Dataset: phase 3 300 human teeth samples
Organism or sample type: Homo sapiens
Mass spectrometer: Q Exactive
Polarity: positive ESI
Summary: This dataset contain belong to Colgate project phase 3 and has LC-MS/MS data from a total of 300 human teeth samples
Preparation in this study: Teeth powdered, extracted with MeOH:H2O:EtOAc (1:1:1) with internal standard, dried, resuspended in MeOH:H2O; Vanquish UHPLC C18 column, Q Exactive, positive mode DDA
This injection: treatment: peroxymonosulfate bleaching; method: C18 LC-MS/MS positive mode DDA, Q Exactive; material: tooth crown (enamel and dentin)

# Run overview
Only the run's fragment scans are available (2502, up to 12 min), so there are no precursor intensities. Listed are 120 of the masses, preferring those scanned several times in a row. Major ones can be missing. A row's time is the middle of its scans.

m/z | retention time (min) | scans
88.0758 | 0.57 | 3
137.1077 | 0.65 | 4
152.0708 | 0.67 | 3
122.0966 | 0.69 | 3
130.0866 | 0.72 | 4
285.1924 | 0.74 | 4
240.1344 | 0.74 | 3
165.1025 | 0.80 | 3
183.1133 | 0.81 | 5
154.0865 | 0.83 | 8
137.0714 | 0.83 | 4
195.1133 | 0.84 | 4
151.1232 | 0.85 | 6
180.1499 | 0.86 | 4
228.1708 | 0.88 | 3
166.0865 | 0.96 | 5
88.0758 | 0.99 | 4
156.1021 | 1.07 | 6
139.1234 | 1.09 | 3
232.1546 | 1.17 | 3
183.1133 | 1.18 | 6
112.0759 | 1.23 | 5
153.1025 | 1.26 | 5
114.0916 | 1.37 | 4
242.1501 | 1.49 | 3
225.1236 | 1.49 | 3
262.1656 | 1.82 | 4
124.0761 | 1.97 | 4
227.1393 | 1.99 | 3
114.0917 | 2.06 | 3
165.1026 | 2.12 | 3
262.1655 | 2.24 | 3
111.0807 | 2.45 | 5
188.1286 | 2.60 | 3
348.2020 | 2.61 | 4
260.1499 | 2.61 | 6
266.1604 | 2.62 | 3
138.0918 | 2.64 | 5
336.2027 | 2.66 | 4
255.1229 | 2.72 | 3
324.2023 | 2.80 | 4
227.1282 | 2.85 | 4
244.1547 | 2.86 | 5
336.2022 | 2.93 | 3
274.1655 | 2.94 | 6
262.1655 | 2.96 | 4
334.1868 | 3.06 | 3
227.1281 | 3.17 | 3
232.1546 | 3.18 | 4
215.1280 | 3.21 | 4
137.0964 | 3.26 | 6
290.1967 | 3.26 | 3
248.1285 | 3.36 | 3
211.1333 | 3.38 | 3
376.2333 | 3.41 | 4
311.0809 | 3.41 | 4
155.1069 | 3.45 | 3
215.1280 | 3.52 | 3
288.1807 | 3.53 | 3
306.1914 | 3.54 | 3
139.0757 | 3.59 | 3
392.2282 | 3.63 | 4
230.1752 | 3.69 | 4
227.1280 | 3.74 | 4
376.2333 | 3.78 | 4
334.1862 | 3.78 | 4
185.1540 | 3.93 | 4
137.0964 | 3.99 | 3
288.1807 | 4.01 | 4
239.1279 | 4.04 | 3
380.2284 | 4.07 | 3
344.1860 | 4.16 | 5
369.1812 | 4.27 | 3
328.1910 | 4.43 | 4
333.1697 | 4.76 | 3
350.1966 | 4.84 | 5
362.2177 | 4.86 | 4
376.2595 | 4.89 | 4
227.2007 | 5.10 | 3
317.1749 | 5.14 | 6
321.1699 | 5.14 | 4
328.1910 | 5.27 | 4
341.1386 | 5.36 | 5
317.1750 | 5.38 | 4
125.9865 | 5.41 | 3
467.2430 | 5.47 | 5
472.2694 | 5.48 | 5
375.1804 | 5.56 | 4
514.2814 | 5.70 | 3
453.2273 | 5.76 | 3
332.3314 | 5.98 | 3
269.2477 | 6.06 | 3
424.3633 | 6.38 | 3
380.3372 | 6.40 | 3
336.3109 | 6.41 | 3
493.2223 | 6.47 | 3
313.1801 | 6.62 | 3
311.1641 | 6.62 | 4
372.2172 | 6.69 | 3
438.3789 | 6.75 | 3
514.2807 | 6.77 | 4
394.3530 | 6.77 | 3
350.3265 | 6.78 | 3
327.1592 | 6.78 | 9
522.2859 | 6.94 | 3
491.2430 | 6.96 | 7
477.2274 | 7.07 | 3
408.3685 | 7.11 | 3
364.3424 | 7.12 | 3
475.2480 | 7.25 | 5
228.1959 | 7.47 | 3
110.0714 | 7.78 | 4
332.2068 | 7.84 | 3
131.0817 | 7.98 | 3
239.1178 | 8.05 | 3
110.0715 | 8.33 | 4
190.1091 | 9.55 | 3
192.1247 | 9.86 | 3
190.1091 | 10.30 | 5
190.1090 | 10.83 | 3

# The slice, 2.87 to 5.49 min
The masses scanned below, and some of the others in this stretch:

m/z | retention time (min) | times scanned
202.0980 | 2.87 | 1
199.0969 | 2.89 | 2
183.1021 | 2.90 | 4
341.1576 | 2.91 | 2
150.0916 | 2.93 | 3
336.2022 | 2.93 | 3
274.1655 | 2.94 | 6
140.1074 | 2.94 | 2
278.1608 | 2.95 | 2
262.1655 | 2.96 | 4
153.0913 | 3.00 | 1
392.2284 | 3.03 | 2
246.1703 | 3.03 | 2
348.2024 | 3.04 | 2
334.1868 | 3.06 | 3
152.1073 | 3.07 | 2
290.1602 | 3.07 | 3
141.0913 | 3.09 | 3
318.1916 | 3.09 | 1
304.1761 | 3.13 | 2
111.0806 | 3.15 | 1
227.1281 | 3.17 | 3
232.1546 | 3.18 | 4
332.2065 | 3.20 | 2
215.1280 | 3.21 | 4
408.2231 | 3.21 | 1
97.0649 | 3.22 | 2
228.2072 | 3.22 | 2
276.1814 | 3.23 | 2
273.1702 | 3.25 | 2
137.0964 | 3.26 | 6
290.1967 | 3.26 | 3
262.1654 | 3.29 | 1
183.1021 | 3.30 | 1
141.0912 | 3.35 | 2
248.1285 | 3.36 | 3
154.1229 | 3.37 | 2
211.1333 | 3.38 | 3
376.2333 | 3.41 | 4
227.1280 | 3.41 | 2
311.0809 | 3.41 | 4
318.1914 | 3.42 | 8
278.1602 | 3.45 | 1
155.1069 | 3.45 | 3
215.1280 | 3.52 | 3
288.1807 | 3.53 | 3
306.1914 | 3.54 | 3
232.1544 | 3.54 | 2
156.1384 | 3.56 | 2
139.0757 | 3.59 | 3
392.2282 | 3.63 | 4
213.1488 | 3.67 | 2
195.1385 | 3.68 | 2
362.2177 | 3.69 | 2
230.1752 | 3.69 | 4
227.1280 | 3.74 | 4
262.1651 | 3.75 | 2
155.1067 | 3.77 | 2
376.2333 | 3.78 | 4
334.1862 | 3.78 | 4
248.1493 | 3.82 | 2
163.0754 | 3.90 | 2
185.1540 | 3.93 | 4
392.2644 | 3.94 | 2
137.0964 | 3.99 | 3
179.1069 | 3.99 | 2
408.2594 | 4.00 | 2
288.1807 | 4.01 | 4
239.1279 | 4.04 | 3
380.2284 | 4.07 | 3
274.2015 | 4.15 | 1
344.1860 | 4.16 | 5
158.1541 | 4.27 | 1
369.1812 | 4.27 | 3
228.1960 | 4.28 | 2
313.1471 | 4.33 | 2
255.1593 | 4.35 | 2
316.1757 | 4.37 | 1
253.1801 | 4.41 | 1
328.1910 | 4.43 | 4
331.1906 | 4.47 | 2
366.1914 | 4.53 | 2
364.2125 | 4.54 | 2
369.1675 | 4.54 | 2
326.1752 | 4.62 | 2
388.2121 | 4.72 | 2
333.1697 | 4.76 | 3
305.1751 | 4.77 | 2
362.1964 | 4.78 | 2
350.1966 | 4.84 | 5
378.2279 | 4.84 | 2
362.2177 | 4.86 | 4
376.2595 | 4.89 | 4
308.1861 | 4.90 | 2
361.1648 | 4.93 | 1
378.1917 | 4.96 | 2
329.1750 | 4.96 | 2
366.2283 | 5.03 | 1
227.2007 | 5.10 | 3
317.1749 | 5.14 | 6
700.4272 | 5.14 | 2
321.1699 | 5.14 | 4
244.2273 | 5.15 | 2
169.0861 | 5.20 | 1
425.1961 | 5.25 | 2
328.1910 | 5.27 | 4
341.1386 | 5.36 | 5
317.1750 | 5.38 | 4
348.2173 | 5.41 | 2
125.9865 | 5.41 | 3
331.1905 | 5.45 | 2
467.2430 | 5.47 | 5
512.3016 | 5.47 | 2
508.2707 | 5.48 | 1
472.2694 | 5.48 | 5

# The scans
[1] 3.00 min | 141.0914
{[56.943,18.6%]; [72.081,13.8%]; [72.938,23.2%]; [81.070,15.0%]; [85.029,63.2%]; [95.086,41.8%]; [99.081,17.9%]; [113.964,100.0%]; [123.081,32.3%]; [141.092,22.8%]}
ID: Neutral losses: C2H2O to 99.081, CH2O2 to 95.086, C4H8 to 85.029, C2H4O2 to 81.070. By mass alone: 99.081 C6H11O+, 95.086 C7H11+, 85.029 C4H5O2+, 81.070 C6H9+, 72.081 C4H10N+.

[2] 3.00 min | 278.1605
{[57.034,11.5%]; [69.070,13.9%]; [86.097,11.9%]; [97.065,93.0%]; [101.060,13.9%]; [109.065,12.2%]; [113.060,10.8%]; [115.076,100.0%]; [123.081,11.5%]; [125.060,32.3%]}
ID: Ion C12H24NO6+, likely [M+NH4]+ of C12H20O6; structure open.
Fragment ions: m/z 57.034 C3H5O+; m/z 69.070 C5H9+; m/z 97.065 C6H9O+; m/z 101.060 C5H9O2+; m/z 109.065 C7H9O+; m/z 113.060 C6H9O2+; m/z 115.076 C6H11O2+; m/z 125.060 C7H9O2+

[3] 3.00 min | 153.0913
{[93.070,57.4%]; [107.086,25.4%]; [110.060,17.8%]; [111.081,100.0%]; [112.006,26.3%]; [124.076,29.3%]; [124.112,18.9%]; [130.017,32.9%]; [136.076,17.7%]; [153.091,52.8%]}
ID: The ion is C9H13O2+. A better scan would help confirm this.
Fragment ions: m/z 93.070 C7H9+ (C2H4O2 lost); m/z 107.086 C8H11+ (CH2O2 lost); m/z 111.081 C7H11O+ (C2H2O lost); m/z 153.091 precursor

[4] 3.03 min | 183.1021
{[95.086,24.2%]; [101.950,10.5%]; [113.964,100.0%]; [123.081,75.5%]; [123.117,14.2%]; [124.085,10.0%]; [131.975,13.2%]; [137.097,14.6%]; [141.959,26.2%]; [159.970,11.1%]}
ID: Ion C10H15O3+, likely [M+H]+ of C10H14O3; structure open. Much of the strong signal is not assigned to this ion.

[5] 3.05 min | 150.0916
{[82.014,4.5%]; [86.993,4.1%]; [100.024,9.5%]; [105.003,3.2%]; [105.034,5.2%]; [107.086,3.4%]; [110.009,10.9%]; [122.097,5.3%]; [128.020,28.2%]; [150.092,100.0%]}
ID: The ion is C9H12NO+.

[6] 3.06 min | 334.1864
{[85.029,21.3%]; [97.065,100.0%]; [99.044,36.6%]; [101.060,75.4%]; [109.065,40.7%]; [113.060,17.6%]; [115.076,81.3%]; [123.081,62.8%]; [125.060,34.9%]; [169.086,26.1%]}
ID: Ion C15H28NO7+, likely [M+NH4]+ of C15H24O7; structure open.
Fragment ions: m/z 85.029 C4H5O2+; m/z 97.065 C6H9O+; m/z 99.044 C5H7O2+; m/z 101.060 C5H9O2+; m/z 109.065 C7H9O+; m/z 113.060 C6H9O2+; m/z 115.076 C6H11O2+; m/z 125.060 C7H9O2+; m/z 169.086 C9H13O3+

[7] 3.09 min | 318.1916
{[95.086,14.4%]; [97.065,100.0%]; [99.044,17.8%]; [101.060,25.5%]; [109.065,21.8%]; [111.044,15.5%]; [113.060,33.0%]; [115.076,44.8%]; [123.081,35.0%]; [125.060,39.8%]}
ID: Ion C15H28NO6+, likely [M+NH4]+ of C15H24O6; structure open.
Fragment ions: m/z 95.086 C7H11+; m/z 97.065 C6H9O+; m/z 99.044 C5H7O2+; m/z 101.060 C5H9O2+; m/z 109.065 C7H9O+; m/z 111.044 C6H7O2+; m/z 113.060 C6H9O2+; m/z 115.076 C6H11O2+; m/z 125.060 C7H9O2+

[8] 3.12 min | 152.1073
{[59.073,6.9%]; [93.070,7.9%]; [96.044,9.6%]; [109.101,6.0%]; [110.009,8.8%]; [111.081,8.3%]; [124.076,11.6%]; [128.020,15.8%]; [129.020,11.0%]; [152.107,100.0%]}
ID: The ion is C9H14NO+.
Fragment ions: m/z 93.070 C7H9+ (C2H5NO lost); m/z 96.044 C5H6NO+ (C4H8 lost); m/z 109.101 C8H13+ (HNCO lost); m/z 111.081 C7H11O+ (C2H3N lost); m/z 124.076 C7H10NO+ (C2H4 lost); m/z 152.107 precursor

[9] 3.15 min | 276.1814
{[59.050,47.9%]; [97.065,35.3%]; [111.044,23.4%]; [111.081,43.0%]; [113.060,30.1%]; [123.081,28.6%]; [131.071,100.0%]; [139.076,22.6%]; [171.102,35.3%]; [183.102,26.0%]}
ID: Ion C13H26NO5+, likely [M+NH4]+ of C13H22O5; structure open.
Fragment ions: m/z 59.050 C3H7O+; m/z 97.065 C6H9O+; m/z 111.044 C6H7O2+; m/z 111.081 C7H11O+; m/z 113.060 C6H9O2+; m/z 131.071 C6H11O3+; m/z 139.076 C8H11O2+; m/z 171.102 C9H15O3+; m/z 183.102 C10H15O3+

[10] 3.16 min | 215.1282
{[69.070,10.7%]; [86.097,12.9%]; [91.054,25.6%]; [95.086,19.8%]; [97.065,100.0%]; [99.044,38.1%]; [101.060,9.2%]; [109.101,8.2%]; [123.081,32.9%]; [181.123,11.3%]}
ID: Neutral losses: C6H10O4 to 69.070. By mass alone: 109.101 C8H13+, 101.060 C5H9O2+, 99.044 C5H7O2+, 97.065 C6H9O+, 95.086 C7H11+, 86.097 C5H12N+, 69.070 C5H9+.

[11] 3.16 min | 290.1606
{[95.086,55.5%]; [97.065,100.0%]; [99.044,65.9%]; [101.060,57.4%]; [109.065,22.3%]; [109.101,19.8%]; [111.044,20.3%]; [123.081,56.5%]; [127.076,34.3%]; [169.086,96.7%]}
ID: Ion C13H24NO6+, likely [M+NH4]+ of C13H20O6; structure open.
Fragment ions: m/z 95.086 C7H11+; m/z 97.065 C6H9O+; m/z 99.044 C5H7O2+; m/z 101.060 C5H9O2+; m/z 109.065 C7H9O+; m/z 109.101 C8H13+; m/z 111.044 C6H7O2+; m/z 127.076 C7H11O2+; m/z 169.086 C9H13O3+

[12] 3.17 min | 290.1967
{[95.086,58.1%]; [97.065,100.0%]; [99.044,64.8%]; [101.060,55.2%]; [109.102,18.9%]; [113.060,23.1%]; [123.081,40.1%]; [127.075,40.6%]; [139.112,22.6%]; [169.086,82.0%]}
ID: Ion C14H28NO5+, likely [M+NH4]+ of C14H24O5; structure open.
Fragment ions: m/z 95.086 C7H11+; m/z 97.065 C6H9O+; m/z 99.044 C5H7O2+; m/z 101.060 C5H9O2+; m/z 109.102 C8H13+; m/z 113.060 C6H9O2+; m/z 127.075 C7H11O2+; m/z 139.112 C9H15O+

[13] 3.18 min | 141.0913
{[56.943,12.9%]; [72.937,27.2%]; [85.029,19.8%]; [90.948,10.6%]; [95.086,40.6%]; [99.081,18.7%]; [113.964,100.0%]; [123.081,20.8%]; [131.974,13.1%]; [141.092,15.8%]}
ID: Ion C8H13O2+, likely [M+H]+ of C8H12O2; structure open. Much of the strong signal is not assigned to this ion.

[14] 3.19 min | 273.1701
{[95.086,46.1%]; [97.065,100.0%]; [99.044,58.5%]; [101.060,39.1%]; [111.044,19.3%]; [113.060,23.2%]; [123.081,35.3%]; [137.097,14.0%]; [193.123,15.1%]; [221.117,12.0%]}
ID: Appears at about the same time as scan 12, and together they fit one molecule, C14H24O5, as [M+NH4]+ there and [M+H]+ here. Without that clue: By mass alone: 137.097 C9H13O+, 113.060 C6H9O2+, 111.044 C6H7O2+, 101.060 C5H9O2+, 99.044 C5H7O2+, 97.065 C6H9O+, 95.086 C7H11+.

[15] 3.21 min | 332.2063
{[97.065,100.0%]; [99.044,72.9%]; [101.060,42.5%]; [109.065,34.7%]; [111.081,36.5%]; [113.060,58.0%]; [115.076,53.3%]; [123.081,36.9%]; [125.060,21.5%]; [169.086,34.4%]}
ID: Ion C16H30NO6+, likely [M+NH4]+ of C16H26O6; structure open.
Fragment ions: m/z 97.065 C6H9O+; m/z 99.044 C5H7O2+; m/z 101.060 C5H9O2+; m/z 109.065 C7H9O+; m/z 111.081 C7H11O+; m/z 113.060 C6H9O2+; m/z 115.076 C6H11O2+; m/z 125.060 C7H9O2+; m/z 169.086 C9H13O3+

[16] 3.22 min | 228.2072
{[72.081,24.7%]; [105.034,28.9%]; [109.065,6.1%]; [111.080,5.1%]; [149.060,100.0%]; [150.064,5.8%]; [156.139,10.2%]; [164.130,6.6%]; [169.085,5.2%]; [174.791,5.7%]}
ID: Best ion formula, uncertain: C12H26N3O+. A better scan would help confirm this. Much of the strong signal is not assigned to this ion.

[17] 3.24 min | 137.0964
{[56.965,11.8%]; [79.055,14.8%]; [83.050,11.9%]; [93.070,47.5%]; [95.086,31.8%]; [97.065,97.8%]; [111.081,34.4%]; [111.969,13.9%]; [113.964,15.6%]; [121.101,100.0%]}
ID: Neutral losses: C2H2O to 95.086. By mass alone: 121.101 C9H13+, 111.081 C7H11O+, 97.065 C6H9O+, 95.086 C7H11+, 93.070 C7H9+, 83.050 C5H7O+, 79.055 C6H7+.

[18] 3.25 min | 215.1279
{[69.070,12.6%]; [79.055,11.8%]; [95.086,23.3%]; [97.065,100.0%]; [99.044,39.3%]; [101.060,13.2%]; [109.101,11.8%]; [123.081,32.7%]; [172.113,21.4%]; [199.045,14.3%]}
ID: Ion C11H19O4+, likely [M+H]+ of C11H18O4; structure open.
Fragment ions: m/z 69.070 C5H9+; m/z 79.055 C6H7+; m/z 95.086 C7H11+; m/z 97.065 C6H9O+; m/z 99.044 C5H7O2+; m/z 101.060 C5H9O2+; m/z 109.101 C8H13+

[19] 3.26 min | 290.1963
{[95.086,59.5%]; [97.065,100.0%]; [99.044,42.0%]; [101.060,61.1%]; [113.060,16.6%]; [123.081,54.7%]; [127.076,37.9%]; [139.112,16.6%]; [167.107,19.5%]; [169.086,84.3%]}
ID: Ion C14H28NO5+, likely [M+NH4]+ of C14H24O5; structure open.
Fragment ions: m/z 95.086 C7H11+; m/z 97.065 C6H9O+; m/z 99.044 C5H7O2+; m/z 101.060 C5H9O2+; m/z 113.060 C6H9O2+; m/z 127.076 C7H11O2+; m/z 139.112 C9H15O+

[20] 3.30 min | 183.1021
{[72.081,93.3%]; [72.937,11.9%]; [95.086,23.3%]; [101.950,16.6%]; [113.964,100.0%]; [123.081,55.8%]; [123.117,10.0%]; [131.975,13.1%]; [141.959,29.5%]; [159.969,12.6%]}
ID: Ion C10H15O3+, likely [M+H]+ of C10H14O3; structure open. Much of the strong signal is not assigned to this ion.

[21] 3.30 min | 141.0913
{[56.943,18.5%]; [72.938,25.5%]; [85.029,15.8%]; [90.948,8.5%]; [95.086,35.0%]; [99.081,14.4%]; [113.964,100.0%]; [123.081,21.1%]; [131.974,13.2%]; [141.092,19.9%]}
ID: Ion C8H13O2+, likely [M+H]+ of C8H12O2; structure open. Much of the strong signal is not assigned to this ion.

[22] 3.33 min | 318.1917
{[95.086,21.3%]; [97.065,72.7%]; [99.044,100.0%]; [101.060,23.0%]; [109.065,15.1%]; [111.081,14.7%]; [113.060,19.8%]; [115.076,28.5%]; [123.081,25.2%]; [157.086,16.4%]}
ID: Ion C15H28NO6+, likely [M+NH4]+ of C15H24O6; structure open.
Fragment ions: m/z 95.086 C7H11+; m/z 97.065 C6H9O+; m/z 99.044 C5H7O2+; m/z 101.060 C5H9O2+; m/z 109.065 C7H9O+; m/z 111.081 C7H11O+; m/z 113.060 C6H9O2+; m/z 115.076 C6H11O2+; m/z 157.086 C8H13O3+
Ranked candidates for C15H24O6 [M+NH4]+: CC=COC1C(C2COC(C)(C)O2)OC2OC(C)(C)OC21: 11%; other: 89%

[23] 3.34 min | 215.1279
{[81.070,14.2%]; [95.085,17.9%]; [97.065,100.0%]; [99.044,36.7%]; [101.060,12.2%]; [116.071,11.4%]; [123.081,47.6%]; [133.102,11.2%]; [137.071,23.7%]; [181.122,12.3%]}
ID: By mass alone: 97.065 C6H9O+, 95.085 C7H11+, 81.070 C6H9+.

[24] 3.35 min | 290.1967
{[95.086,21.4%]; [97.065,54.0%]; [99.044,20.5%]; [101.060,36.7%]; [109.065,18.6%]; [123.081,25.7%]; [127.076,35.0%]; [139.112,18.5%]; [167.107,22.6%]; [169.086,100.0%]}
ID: Ion C14H28NO5+, likely [M+NH4]+ of C14H24O5; structure open.
Fragment ions: m/z 95.086 C7H11+; m/z 97.065 C6H9O+; m/z 99.044 C5H7O2+; m/z 101.060 C5H9O2+; m/z 109.065 C7H9O+; m/z 127.076 C7H11O2+; m/z 139.112 C9H15O+

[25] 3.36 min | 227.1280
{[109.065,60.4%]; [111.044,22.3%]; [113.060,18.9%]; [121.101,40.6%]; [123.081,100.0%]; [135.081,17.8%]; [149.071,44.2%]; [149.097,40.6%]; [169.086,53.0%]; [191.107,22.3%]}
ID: Neutral losses: 2 H2O to 191.107. Candidate ion formulas, none certain: C12H19O4+ 0.89. Assuming C12H19O4+: assigned ions: 191.107 C12H15O2+, 169.086 C9H13O3+, 149.097 C10H13O+, 135.081 C9H11O+, 121.101 C9H13+, 113.060 C6H9O2+, 111.044 C6H7O2+, 109.065 C7H9O+.

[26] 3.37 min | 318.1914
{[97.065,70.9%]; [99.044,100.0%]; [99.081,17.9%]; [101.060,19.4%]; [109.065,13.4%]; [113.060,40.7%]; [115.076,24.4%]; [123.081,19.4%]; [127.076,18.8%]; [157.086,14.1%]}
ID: Ion C15H28NO6+, likely [M+NH4]+ of C15H24O6; structure open.
Fragment ions: m/z 97.065 C6H9O+; m/z 99.044 C5H7O2+; m/z 99.081 C6H11O+; m/z 101.060 C5H9O2+; m/z 109.065 C7H9O+; m/z 113.060 C6H9O2+; m/z 115.076 C6H11O2+; m/z 127.076 C7H11O2+; m/z 157.086 C8H13O3+
Ranked candidates for C15H24O6 [M+NH4]+: CC=COC1C(C2COC(C)(C)O2)OC2OC(C)(C)OC21: 11%; other: 89%

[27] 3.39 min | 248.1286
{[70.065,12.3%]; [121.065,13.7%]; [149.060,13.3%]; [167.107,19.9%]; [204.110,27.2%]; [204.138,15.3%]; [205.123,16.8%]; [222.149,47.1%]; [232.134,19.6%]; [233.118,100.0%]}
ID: Best ion formula, uncertain: C14H18NO3+.

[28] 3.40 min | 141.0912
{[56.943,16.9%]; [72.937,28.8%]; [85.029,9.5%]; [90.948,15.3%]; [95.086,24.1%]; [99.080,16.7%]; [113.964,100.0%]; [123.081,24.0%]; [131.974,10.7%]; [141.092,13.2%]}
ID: Ion C8H13O2+, likely [M+H]+ of C8H12O2; structure open. Much of the strong signal is not assigned to this ion.

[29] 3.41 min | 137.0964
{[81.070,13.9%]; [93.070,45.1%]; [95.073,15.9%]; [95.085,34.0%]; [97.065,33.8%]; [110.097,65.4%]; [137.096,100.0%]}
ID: The ion is C9H13O+.
Fragment ions: m/z 81.070 C6H9+ (C3H4O lost); m/z 93.070 C7H9+ (C2H4O lost); m/z 95.085 C7H11+ (C2H2O lost); m/z 97.065 C6H9O+ (C3H4 lost); m/z 137.096 precursor
Ranked candidates for C9H12O [M+H]+: 2-(2-methylcyclohex-2-en-1-ylidene)acetaldehyde, CC1=CCCCC1=CC=O: 16%; tricyclo[4.2.1.02,5]nonan-3-one, O=C1CC2C3CCC(C3)C12: 9%; 2-(3-methylcyclohex-2-en-1-ylidene)acetaldehyde, CC1=CC(=CC=O)CCC1: 6%; other: 69%

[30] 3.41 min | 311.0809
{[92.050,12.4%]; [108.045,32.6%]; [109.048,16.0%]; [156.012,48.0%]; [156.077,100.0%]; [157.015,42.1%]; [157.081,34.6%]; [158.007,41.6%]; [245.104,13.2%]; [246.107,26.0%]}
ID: Likely Sulfadimethoxine, COc1cc(NS(=O)(=O)c2ccc(N)cc2)nc(OC)n1 (C12H14N4O4S, [M+H]+). Likely class: Benzene and substituted derivatives.
Fragment ions: m/z 92.050 C6H6N+ (piece *c1ccc(N)cc1); m/z 108.045 C6H6NO+; m/z 156.012 C6H6NO2S+ (piece *S(=O)(=O)c1ccc(N)cc1); m/z 156.077 C6H10N3O2+ (piece *Nc1cc(OC)nc(OC)n1); m/z 245.104 C12H13N4O2+ (H2O2S lost)
Ranked candidates for C12H14N4O4S [M+H]+: Sulfadimethoxine, COc1cc(NS(=O)(=O)c2ccc(N)cc2)nc(OC)n1: 76%; sulphamoprine, COc1cc(OC)nc(NS(=O)(=O)c2ccc(N)cc2)n1: 9%; Sulfadoxine, COc1ncnc(NS(=O)(=O)c2ccc(N)cc2)c1OC: 5%; other: 10%

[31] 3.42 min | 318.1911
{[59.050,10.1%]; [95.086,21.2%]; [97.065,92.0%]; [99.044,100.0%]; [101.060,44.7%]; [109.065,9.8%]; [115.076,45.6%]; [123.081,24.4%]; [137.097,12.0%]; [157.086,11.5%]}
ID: Ion C15H28NO6+, likely [M+NH4]+ of C15H24O6; structure open.
Fragment ions: m/z 59.050 C3H7O+; m/z 95.086 C7H11+; m/z 97.065 C6H9O+; m/z 99.044 C5H7O2+; m/z 101.060 C5H9O2+; m/z 109.065 C7H9O+; m/z 115.076 C6H11O2+; m/z 137.097 C9H13O+; m/z 157.086 C8H13O3+
Ranked candidates for C15H24O6 [M+NH4]+: CC=COC1C(C2COC(C)(C)O2)OC2OC(C)(C)OC21: 11%; other: 89%

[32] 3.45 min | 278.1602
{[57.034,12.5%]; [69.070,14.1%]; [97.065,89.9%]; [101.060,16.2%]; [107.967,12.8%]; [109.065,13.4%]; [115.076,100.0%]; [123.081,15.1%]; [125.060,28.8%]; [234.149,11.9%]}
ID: Ion C12H24NO6+, likely [M+NH4]+ of C12H20O6; structure open.
Fragment ions: m/z 57.034 C3H5O+; m/z 69.070 C5H9+; m/z 97.065 C6H9O+; m/z 101.060 C5H9O2+; m/z 109.065 C7H9O+; m/z 115.076 C6H11O2+; m/z 125.060 C7H9O2+

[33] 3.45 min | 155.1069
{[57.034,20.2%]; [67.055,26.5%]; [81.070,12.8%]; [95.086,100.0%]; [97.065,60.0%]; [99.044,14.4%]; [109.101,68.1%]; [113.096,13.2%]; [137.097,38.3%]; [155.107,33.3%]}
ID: Ion C9H15O2+, likely [M+H]+ of C9H14O2; structure open.
Fragment ions: m/z 57.034 C3H5O+ (C6H10O lost); m/z 67.055 C5H7+ (C4H8O2 lost); m/z 81.070 C6H9+ (C3H6O2 lost); m/z 95.086 C7H11+ (C2H4O2 lost); m/z 97.065 C6H9O+ (C3H6O lost); m/z 99.044 C5H7O2+ (C4H8 lost); m/z 109.101 C8H13+ (CH2O2 lost); m/z 113.096 C7H13O+ (C2H2O lost); m/z 137.097 C9H13O+ (H2O lost); m/z 155.107 precursor

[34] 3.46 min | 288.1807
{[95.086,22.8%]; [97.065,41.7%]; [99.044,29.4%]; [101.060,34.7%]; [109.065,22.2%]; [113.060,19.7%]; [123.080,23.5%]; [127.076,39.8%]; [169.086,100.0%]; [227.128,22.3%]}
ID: Ion C14H26NO5+, likely [M+NH4]+ of C14H22O5; structure open.
Fragment ions: m/z 95.086 C7H11+; m/z 97.065 C6H9O+; m/z 99.044 C5H7O2+; m/z 101.060 C5H9O2+; m/z 109.065 C7H9O+; m/z 113.060 C6H9O2+; m/z 127.076 C7H11O2+; m/z 169.086 C9H13O3+; m/z 227.128 C12H19O4+ (C2H7NO lost)

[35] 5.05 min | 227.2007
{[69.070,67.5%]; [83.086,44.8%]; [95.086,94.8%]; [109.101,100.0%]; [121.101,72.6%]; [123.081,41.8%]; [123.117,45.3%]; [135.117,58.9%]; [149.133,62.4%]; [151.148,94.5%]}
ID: The ion is C14H27O2+.
Fragment ions: m/z 69.070 C5H9+; m/z 83.086 C6H11+; m/z 95.086 C7H11+; m/z 109.101 C8H13+; m/z 121.101 C9H13+; m/z 123.117 C9H15+; m/z 149.133 C11H17+; m/z 151.148 C11H19+ (C3H8O2 lost)

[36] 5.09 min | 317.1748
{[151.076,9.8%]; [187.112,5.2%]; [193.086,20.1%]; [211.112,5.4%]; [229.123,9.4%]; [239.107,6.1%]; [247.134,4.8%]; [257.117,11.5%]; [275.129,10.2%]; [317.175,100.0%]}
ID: Ion C19H25O4+, likely [M+H]+ of C19H24O4; structure open.
Fragment ions: m/z 151.076 C9H11O2+; m/z 187.112 C13H15O+; m/z 193.086 C11H13O3+; m/z 211.112 C15H15O+; m/z 229.123 C15H17O2+ (C4H8O2 lost); m/z 239.107 C16H15O2+; m/z 247.134 C15H19O3+ (C4H6O lost); m/z 257.117 C16H17O3+ (C3H8O lost); m/z 275.129 C16H19O4+ (C3H6 lost); m/z 317.175 precursor

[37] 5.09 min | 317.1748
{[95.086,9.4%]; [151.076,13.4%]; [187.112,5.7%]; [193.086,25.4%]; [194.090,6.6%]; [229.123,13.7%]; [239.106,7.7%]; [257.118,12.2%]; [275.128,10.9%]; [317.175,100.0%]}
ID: Ion C19H25O4+, likely [M+H]+ of C19H24O4; structure open.
Fragment ions: m/z 95.086 C7H11+; m/z 151.076 C9H11O2+; m/z 187.112 C13H15O+; m/z 193.086 C11H13O3+; m/z 229.123 C15H17O2+ (C4H8O2 lost); m/z 239.106 C16H15O2+; m/z 257.118 C16H17O3+ (C3H8O lost); m/z 275.128 C16H19O4+ (C3H6 lost); m/z 317.175 precursor

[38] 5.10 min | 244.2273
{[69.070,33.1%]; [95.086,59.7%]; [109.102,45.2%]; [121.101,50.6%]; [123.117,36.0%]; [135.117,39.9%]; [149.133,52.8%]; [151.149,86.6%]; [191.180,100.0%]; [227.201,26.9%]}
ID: The ion is C14H30NO2+.
Fragment ions: m/z 69.070 C5H9+; m/z 95.086 C7H11+; m/z 109.102 C8H13+; m/z 121.101 C9H13+; m/z 123.117 C9H15+; m/z 149.133 C11H17+; m/z 151.149 C11H19+; m/z 191.180 C14H23+ (2 H2O + NH3 lost); m/z 227.201 C14H27O2+ (NH3 lost)

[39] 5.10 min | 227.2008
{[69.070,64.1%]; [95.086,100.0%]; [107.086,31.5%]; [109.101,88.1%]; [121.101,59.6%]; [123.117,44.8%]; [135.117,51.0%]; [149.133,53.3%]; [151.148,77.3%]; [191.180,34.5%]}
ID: The ion is C14H27O2+.
Fragment ions: m/z 69.070 C5H9+; m/z 95.086 C7H11+; m/z 107.086 C8H11+; m/z 109.101 C8H13+; m/z 121.101 C9H13+; m/z 123.117 C9H15+; m/z 149.133 C11H17+; m/z 151.148 C11H19+ (C3H8O2 lost); m/z 191.180 C14H23+ (2 H2O lost)

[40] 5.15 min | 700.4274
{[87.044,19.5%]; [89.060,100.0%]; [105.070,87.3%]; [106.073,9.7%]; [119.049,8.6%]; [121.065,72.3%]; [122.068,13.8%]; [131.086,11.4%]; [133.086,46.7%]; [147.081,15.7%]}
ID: Ion C36H62NO12+, likely [M+NH4]+ of C36H58O12; structure open.
Fragment ions: m/z 87.044 C4H7O2+; m/z 89.060 C4H9O2+; m/z 105.070 C8H9+; m/z 119.049 C8H7O+; m/z 121.065 C8H9O+; m/z 131.086 C10H11+; m/z 133.086 C6H13O3+; m/z 147.081 C10H11O+

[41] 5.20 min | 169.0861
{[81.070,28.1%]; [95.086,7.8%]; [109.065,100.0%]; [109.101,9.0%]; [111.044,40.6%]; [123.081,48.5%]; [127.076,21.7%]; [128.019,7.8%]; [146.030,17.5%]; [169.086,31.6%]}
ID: Ion C9H13O3+, likely [M+H]+ of C9H12O3; structure open.
Fragment ions: m/z 81.070 C6H9+ (C3H4O3 lost); m/z 95.086 C7H11+ (C2H2O3 lost); m/z 109.065 C7H9O+ (C2H4O2 lost); m/z 111.044 C6H7O2+ (C3H6O lost); m/z 127.076 C7H11O2+ (C2H2O lost); m/z 169.086 precursor
Ranked candidates for C9H12O3 [M+H]+: 3,5-dimethyl-5-(2-oxopropyl)furan-2-one, CC(=O)CC1(C)C=C(C)C(=O)O1: 10%; 3-methyl-2-(3-oxobutyl)-2H-furan-5-one, CC(=O)CCC1OC(=O)C=C1C: 8%; CC(=O)CC1(C)OC(C)=CC1=O (in silico): 4%; other: 78%

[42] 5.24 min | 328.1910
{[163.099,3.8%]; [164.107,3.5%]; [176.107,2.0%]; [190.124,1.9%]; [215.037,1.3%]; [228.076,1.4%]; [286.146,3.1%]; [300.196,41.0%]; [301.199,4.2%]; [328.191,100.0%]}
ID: The ion is C20H26NO3+.
Fragment ions: m/z 164.107 C10H14NO+; m/z 176.107 C11H14NO+; m/z 190.124 C12H16NO+; m/z 286.146 C17H20NO3+ (C3H6 lost); m/z 300.196 C19H26NO2+ (CO lost); m/z 328.191 precursor

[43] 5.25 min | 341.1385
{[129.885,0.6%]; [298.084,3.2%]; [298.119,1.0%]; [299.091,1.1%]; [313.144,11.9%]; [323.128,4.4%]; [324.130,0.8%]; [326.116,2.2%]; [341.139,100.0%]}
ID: The ion is C20H21O5+.
Fragment ions: m/z 298.084 C17H14O5+•; m/z 299.091 C17H15O5+ (C3H6 lost); m/z 313.144 C19H21O4+ (CO lost); m/z 323.128 C20H19O4+ (H2O lost); m/z 326.116 C19H18O5+•; m/z 341.139 precursor

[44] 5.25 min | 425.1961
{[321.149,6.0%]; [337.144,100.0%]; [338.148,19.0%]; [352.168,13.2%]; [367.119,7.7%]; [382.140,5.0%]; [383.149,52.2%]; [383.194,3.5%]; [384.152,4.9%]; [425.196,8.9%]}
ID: Best ion formula, uncertain: C25H29O6+.
Fragment ions: m/z 321.149 C21H21O3+; m/z 337.144 C21H21O4+ (C4H8O2 lost); m/z 352.168 C22H24O4+•; m/z 367.119 C21H19O6+ (C4H10 lost); m/z 383.149 C22H23O6+ (C3H6 lost); m/z 425.196 precursor

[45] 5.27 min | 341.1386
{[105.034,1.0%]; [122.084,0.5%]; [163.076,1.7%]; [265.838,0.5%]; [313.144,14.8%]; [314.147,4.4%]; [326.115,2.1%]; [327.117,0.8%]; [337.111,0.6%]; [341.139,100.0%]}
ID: The ion is C20H21O5+.
Fragment ions: m/z 105.034 C7H5O+; m/z 163.076 C10H11O2+; m/z 313.144 C19H21O4+ (CO lost); m/z 326.115 C19H18O5+•; m/z 341.139 precursor

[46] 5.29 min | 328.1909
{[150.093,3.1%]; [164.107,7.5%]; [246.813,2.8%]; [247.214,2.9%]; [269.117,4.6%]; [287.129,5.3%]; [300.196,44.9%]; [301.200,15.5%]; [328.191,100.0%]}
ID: The ion is C20H26NO3+.
Fragment ions: m/z 164.107 C10H14NO+; m/z 269.117 C17H17O3+ (C3H9N lost); m/z 300.196 C19H26NO2+ (CO lost); m/z 328.191 precursor

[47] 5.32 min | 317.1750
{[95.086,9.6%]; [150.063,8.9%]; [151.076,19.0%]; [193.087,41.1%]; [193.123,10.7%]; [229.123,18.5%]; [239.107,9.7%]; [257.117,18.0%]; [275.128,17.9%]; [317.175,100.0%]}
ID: The ion is C19H25O4+.
Fragment ions: m/z 95.086 C7H11+; m/z 151.076 C9H11O2+; m/z 193.087 C11H13O3+; m/z 193.123 C12H17O2+; m/z 229.123 C15H17O2+ (C4H8O2 lost); m/z 239.107 C16H15O2+; m/z 257.117 C16H17O3+ (C3H8O lost); m/z 275.128 C16H19O4+ (C3H6 lost); m/z 317.175 precursor

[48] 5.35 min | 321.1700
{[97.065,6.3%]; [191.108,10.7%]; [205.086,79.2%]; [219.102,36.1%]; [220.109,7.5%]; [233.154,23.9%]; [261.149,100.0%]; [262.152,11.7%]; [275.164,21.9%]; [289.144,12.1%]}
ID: Ion C18H25O5+, likely [M+H]+ of C18H24O5; structure open.
Fragment ions: m/z 97.065 C6H9O+; m/z 191.108 C12H15O2+; m/z 205.086 C12H13O3+; m/z 219.102 C13H15O3+; m/z 233.154 C15H21O2+ (C3H4O3 lost); m/z 261.149 C16H21O3+ (C2H4O2 lost); m/z 275.164 C17H23O3+ (CH2O2 lost); m/z 289.144 C17H21O4+ (CH4O lost)

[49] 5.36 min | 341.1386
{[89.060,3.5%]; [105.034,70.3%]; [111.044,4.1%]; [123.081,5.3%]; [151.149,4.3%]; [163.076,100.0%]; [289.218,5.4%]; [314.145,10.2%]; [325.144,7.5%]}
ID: The ion is C20H21O5+. Likely class: Benzene and substituted derivatives.
Fragment ions: m/z 105.034 C7H5O+; m/z 111.044 C6H7O2+; m/z 163.076 C10H11O2+

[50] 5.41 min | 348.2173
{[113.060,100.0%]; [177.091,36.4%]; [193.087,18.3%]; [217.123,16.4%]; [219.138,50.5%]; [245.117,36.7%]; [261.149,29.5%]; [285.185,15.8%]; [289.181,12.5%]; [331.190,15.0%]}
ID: Ion C20H30NO4+, likely [M+NH4]+ of C20H26O4; structure open.
Fragment ions: m/z 113.060 C6H9O2+; m/z 177.091 C11H13O2+; m/z 193.087 C11H13O3+; m/z 217.123 C14H17O2+; m/z 219.138 C14H19O2+; m/z 245.117 C15H17O3+; m/z 261.149 C16H21O3+ (C4H9NO lost); m/z 285.185 C19H25O2+ (CH5NO2 lost); m/z 289.181 C18H25O3+ (C2H5NO lost); m/z 331.190 C20H27O4+ (NH3 lost)

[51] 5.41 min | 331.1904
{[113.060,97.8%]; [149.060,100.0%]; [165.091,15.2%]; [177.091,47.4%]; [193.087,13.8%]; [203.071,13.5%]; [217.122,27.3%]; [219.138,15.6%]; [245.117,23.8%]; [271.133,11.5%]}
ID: Comes out with scan 50, and together they fit one molecule, C20H26O4, as [M+NH4]+ there and [M+H]+ here. That would make the ion C20H27O4+.
Fragment ions: m/z 113.060 C6H9O2+; m/z 149.060 C9H9O2+; m/z 165.091 C10H13O2+; m/z 177.091 C11H13O2+; m/z 193.087 C11H13O3+; m/z 203.071 C12H11O3+; m/z 217.122 C14H17O2+; m/z 219.138 C14H19O2+; m/z 245.117 C15H17O3+ (C5H10O lost); m/z 271.133 C17H19O3+ (C3H8O lost)

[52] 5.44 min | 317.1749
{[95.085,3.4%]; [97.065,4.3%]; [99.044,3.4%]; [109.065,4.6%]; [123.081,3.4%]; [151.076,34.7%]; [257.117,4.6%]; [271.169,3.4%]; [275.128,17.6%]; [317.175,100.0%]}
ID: The ion is C19H25O4+.
Fragment ions: m/z 95.085 C7H11+; m/z 97.065 C6H9O+; m/z 99.044 C5H7O2+; m/z 109.065 C7H9O+; m/z 151.076 C9H11O2+; m/z 257.117 C16H17O3+ (C3H8O lost); m/z 271.169 C18H23O2+ (CH2O2 lost); m/z 275.128 C16H19O4+ (C3H6 lost); m/z 317.175 precursor

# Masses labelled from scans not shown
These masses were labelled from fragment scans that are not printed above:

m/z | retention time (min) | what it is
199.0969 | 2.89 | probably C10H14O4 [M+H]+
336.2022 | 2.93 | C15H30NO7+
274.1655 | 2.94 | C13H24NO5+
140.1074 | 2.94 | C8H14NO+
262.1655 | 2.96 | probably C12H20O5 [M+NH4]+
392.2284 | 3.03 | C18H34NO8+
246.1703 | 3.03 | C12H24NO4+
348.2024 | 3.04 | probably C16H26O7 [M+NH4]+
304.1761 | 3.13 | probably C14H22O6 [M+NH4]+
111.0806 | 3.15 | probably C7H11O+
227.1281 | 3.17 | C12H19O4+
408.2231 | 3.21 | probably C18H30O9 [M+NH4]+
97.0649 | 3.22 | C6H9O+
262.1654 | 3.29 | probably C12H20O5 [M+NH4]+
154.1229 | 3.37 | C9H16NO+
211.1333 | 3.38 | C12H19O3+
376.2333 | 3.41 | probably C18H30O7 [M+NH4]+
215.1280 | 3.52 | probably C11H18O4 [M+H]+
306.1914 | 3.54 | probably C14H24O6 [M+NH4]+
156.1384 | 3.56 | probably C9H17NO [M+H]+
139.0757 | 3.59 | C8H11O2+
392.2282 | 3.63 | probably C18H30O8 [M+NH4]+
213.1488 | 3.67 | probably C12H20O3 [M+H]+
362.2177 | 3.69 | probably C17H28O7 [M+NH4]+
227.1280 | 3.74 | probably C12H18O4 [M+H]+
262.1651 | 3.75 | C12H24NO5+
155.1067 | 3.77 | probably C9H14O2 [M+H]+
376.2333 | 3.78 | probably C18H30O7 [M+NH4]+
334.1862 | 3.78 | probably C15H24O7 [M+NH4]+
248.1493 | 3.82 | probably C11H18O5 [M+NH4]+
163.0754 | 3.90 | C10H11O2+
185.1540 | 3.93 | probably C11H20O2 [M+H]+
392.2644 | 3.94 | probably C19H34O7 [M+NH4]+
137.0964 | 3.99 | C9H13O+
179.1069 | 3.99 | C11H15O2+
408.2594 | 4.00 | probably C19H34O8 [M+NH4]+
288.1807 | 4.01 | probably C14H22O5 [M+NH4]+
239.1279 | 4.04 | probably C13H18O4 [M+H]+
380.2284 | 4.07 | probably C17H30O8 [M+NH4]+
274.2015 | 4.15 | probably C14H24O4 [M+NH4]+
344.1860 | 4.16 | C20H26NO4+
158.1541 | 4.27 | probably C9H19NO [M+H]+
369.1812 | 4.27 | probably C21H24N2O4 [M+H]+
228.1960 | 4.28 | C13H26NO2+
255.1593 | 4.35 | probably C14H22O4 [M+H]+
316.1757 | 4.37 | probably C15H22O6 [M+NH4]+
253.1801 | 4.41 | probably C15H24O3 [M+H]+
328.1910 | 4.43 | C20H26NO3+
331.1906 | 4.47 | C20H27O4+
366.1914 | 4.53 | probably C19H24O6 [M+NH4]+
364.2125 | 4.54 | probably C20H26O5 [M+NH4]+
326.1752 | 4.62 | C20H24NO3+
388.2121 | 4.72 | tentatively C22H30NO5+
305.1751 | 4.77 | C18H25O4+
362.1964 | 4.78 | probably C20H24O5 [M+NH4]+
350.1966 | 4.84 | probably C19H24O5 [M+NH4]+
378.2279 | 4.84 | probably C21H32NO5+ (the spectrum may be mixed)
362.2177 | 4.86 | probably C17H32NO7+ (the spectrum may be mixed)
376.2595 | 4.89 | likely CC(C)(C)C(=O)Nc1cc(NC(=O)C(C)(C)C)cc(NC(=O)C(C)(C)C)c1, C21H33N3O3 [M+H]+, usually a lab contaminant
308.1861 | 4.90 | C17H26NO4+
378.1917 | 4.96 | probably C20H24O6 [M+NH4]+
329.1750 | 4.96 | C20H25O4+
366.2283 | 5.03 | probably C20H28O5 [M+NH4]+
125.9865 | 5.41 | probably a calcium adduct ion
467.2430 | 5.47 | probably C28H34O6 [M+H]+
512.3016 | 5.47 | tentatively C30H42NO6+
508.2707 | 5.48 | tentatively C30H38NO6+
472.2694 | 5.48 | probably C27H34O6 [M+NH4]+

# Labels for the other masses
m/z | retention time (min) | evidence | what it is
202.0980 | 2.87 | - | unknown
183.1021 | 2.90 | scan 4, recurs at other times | probably C10H14O3 [M+H]+ (the spectrum may be mixed) (perhaps background, or a peak's tail)
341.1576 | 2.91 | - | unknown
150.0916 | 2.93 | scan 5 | probably C9H12NO+
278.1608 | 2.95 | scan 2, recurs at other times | probably C12H20O6 [M+NH4]+ (perhaps background, or a peak's tail)
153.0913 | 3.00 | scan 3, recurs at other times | probably C9H13O2+ (perhaps background, or a peak's tail)
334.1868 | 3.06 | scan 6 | probably C15H24O7 [M+NH4]+
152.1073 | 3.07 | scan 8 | C9H14NO+
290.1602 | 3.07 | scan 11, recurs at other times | probably C13H20O6 [M+NH4]+ (perhaps background, or a peak's tail)
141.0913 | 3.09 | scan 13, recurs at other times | probably C8H12O2 [M+H]+ (the spectrum may be mixed) (perhaps background, or a peak's tail)
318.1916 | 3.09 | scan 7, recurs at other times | probably C15H24O6 [M+NH4]+ (perhaps background, or a peak's tail)
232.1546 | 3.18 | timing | probably [M+NH4]+ of the molecule that gives 215.1280 (C11H18O4)
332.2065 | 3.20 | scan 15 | probably C16H26O6 [M+NH4]+
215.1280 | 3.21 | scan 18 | probably C11H18O4 [M+H]+
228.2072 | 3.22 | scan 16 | tentatively C12H26N3O+ (the spectrum may be mixed)
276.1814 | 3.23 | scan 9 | probably C13H22O5 [M+NH4]+
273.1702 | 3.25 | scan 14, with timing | probably [M+H]+ of the molecule that gives 290.1967 (C14H24O5)
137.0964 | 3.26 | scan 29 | C9H13O+
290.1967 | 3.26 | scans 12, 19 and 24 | probably C14H24O5 [M+NH4]+
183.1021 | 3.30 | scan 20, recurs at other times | probably C10H14O3 [M+H]+ (the spectrum may be mixed) (perhaps background, or a peak's tail)
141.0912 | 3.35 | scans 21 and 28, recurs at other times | probably C8H12O2 [M+H]+ (the spectrum may be mixed) (perhaps background, or a peak's tail)
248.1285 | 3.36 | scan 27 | tentatively C14H18NO3+
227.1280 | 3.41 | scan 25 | unknown
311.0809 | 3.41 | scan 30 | likely Sulfadimethoxine, C12H14N4O4S [M+H]+, often an added standard
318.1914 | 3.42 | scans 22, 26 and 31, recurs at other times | probably C15H24O6 [M+NH4]+ (perhaps background, or a peak's tail)
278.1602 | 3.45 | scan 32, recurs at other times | probably C12H20O6 [M+NH4]+ (perhaps background, or a peak's tail)
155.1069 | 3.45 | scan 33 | probably C9H14O2 [M+H]+
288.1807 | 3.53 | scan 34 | probably C14H22O5 [M+NH4]+
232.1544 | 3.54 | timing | probably [M+NH4]+ of the molecule that gives 215.1280 (C11H18O4)
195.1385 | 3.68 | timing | probably [M+H-H2O]+ of the molecule that gives 213.1488 (C12H20O3)
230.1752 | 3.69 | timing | probably [M+NH4]+ of the molecule that gives 213.1488 (C12H20O3)
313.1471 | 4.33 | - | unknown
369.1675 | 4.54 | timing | probably [M+Na]+ of the molecule that gives 364.2125 (C20H26O5)
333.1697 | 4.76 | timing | probably [M+H]+ of the molecule that gives 350.1966 (C19H24O5)
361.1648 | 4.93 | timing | probably [M+H]+ of the molecule that gives 378.1917 (C20H24O6)
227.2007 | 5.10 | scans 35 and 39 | C14H27O2+
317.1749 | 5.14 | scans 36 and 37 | probably C19H24O4 [M+H]+
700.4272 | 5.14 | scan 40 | probably C36H58O12 [M+NH4]+, in a PEG-type series, so probably a contaminant
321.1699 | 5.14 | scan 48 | probably C18H24O5 [M+H]+
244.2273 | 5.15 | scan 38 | C14H30NO2+
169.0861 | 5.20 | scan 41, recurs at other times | probably C9H12O3 [M+H]+ (perhaps background, or a peak's tail)
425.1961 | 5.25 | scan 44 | tentatively C25H29O6+
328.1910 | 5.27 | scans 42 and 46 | C20H26NO3+
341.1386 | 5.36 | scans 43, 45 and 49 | C20H21O5+
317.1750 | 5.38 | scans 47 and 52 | C19H25O4+
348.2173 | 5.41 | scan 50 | probably C20H26O4 [M+NH4]+
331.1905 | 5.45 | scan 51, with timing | probably [M+H]+ of the molecule that gives 348.2173 (C20H26O4)

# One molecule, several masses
- At 3.21 min, 2 masses probably come from one molecule, C11H18O4: 215.1280 [M+H]+ and 232.1546 [M+NH4]+.
- At 3.26 min, 2 masses probably come from one molecule, C14H24O5: 290.1967 [M+NH4]+ and 273.1702 [M+H]+.
- At 3.52 min, 2 masses probably come from one molecule, C11H18O4: 215.1280 [M+H]+ and 232.1544 [M+NH4]+.
- At 3.67 min, 3 masses probably come from one molecule, C12H20O3: 213.1488 [M+H]+, 230.1752 [M+NH4]+ and 195.1385 [M+H-H2O]+.
- At 4.54 min, 2 masses probably come from one molecule, C20H26O5: 364.2125 [M+NH4]+ and 369.1675 [M+Na]+.
- At 4.84 min, 2 masses probably come from one molecule, C19H24O5: 350.1966 [M+NH4]+ and 333.1697 [M+H]+.
- At 4.96 min, 2 masses probably come from one molecule, C20H24O6: 378.1917 [M+NH4]+ and 361.1648 [M+H]+.
- At 5.41 min, 2 masses probably come from one molecule, C20H26O4: 348.2173 [M+NH4]+ and 331.1905 [M+H]+.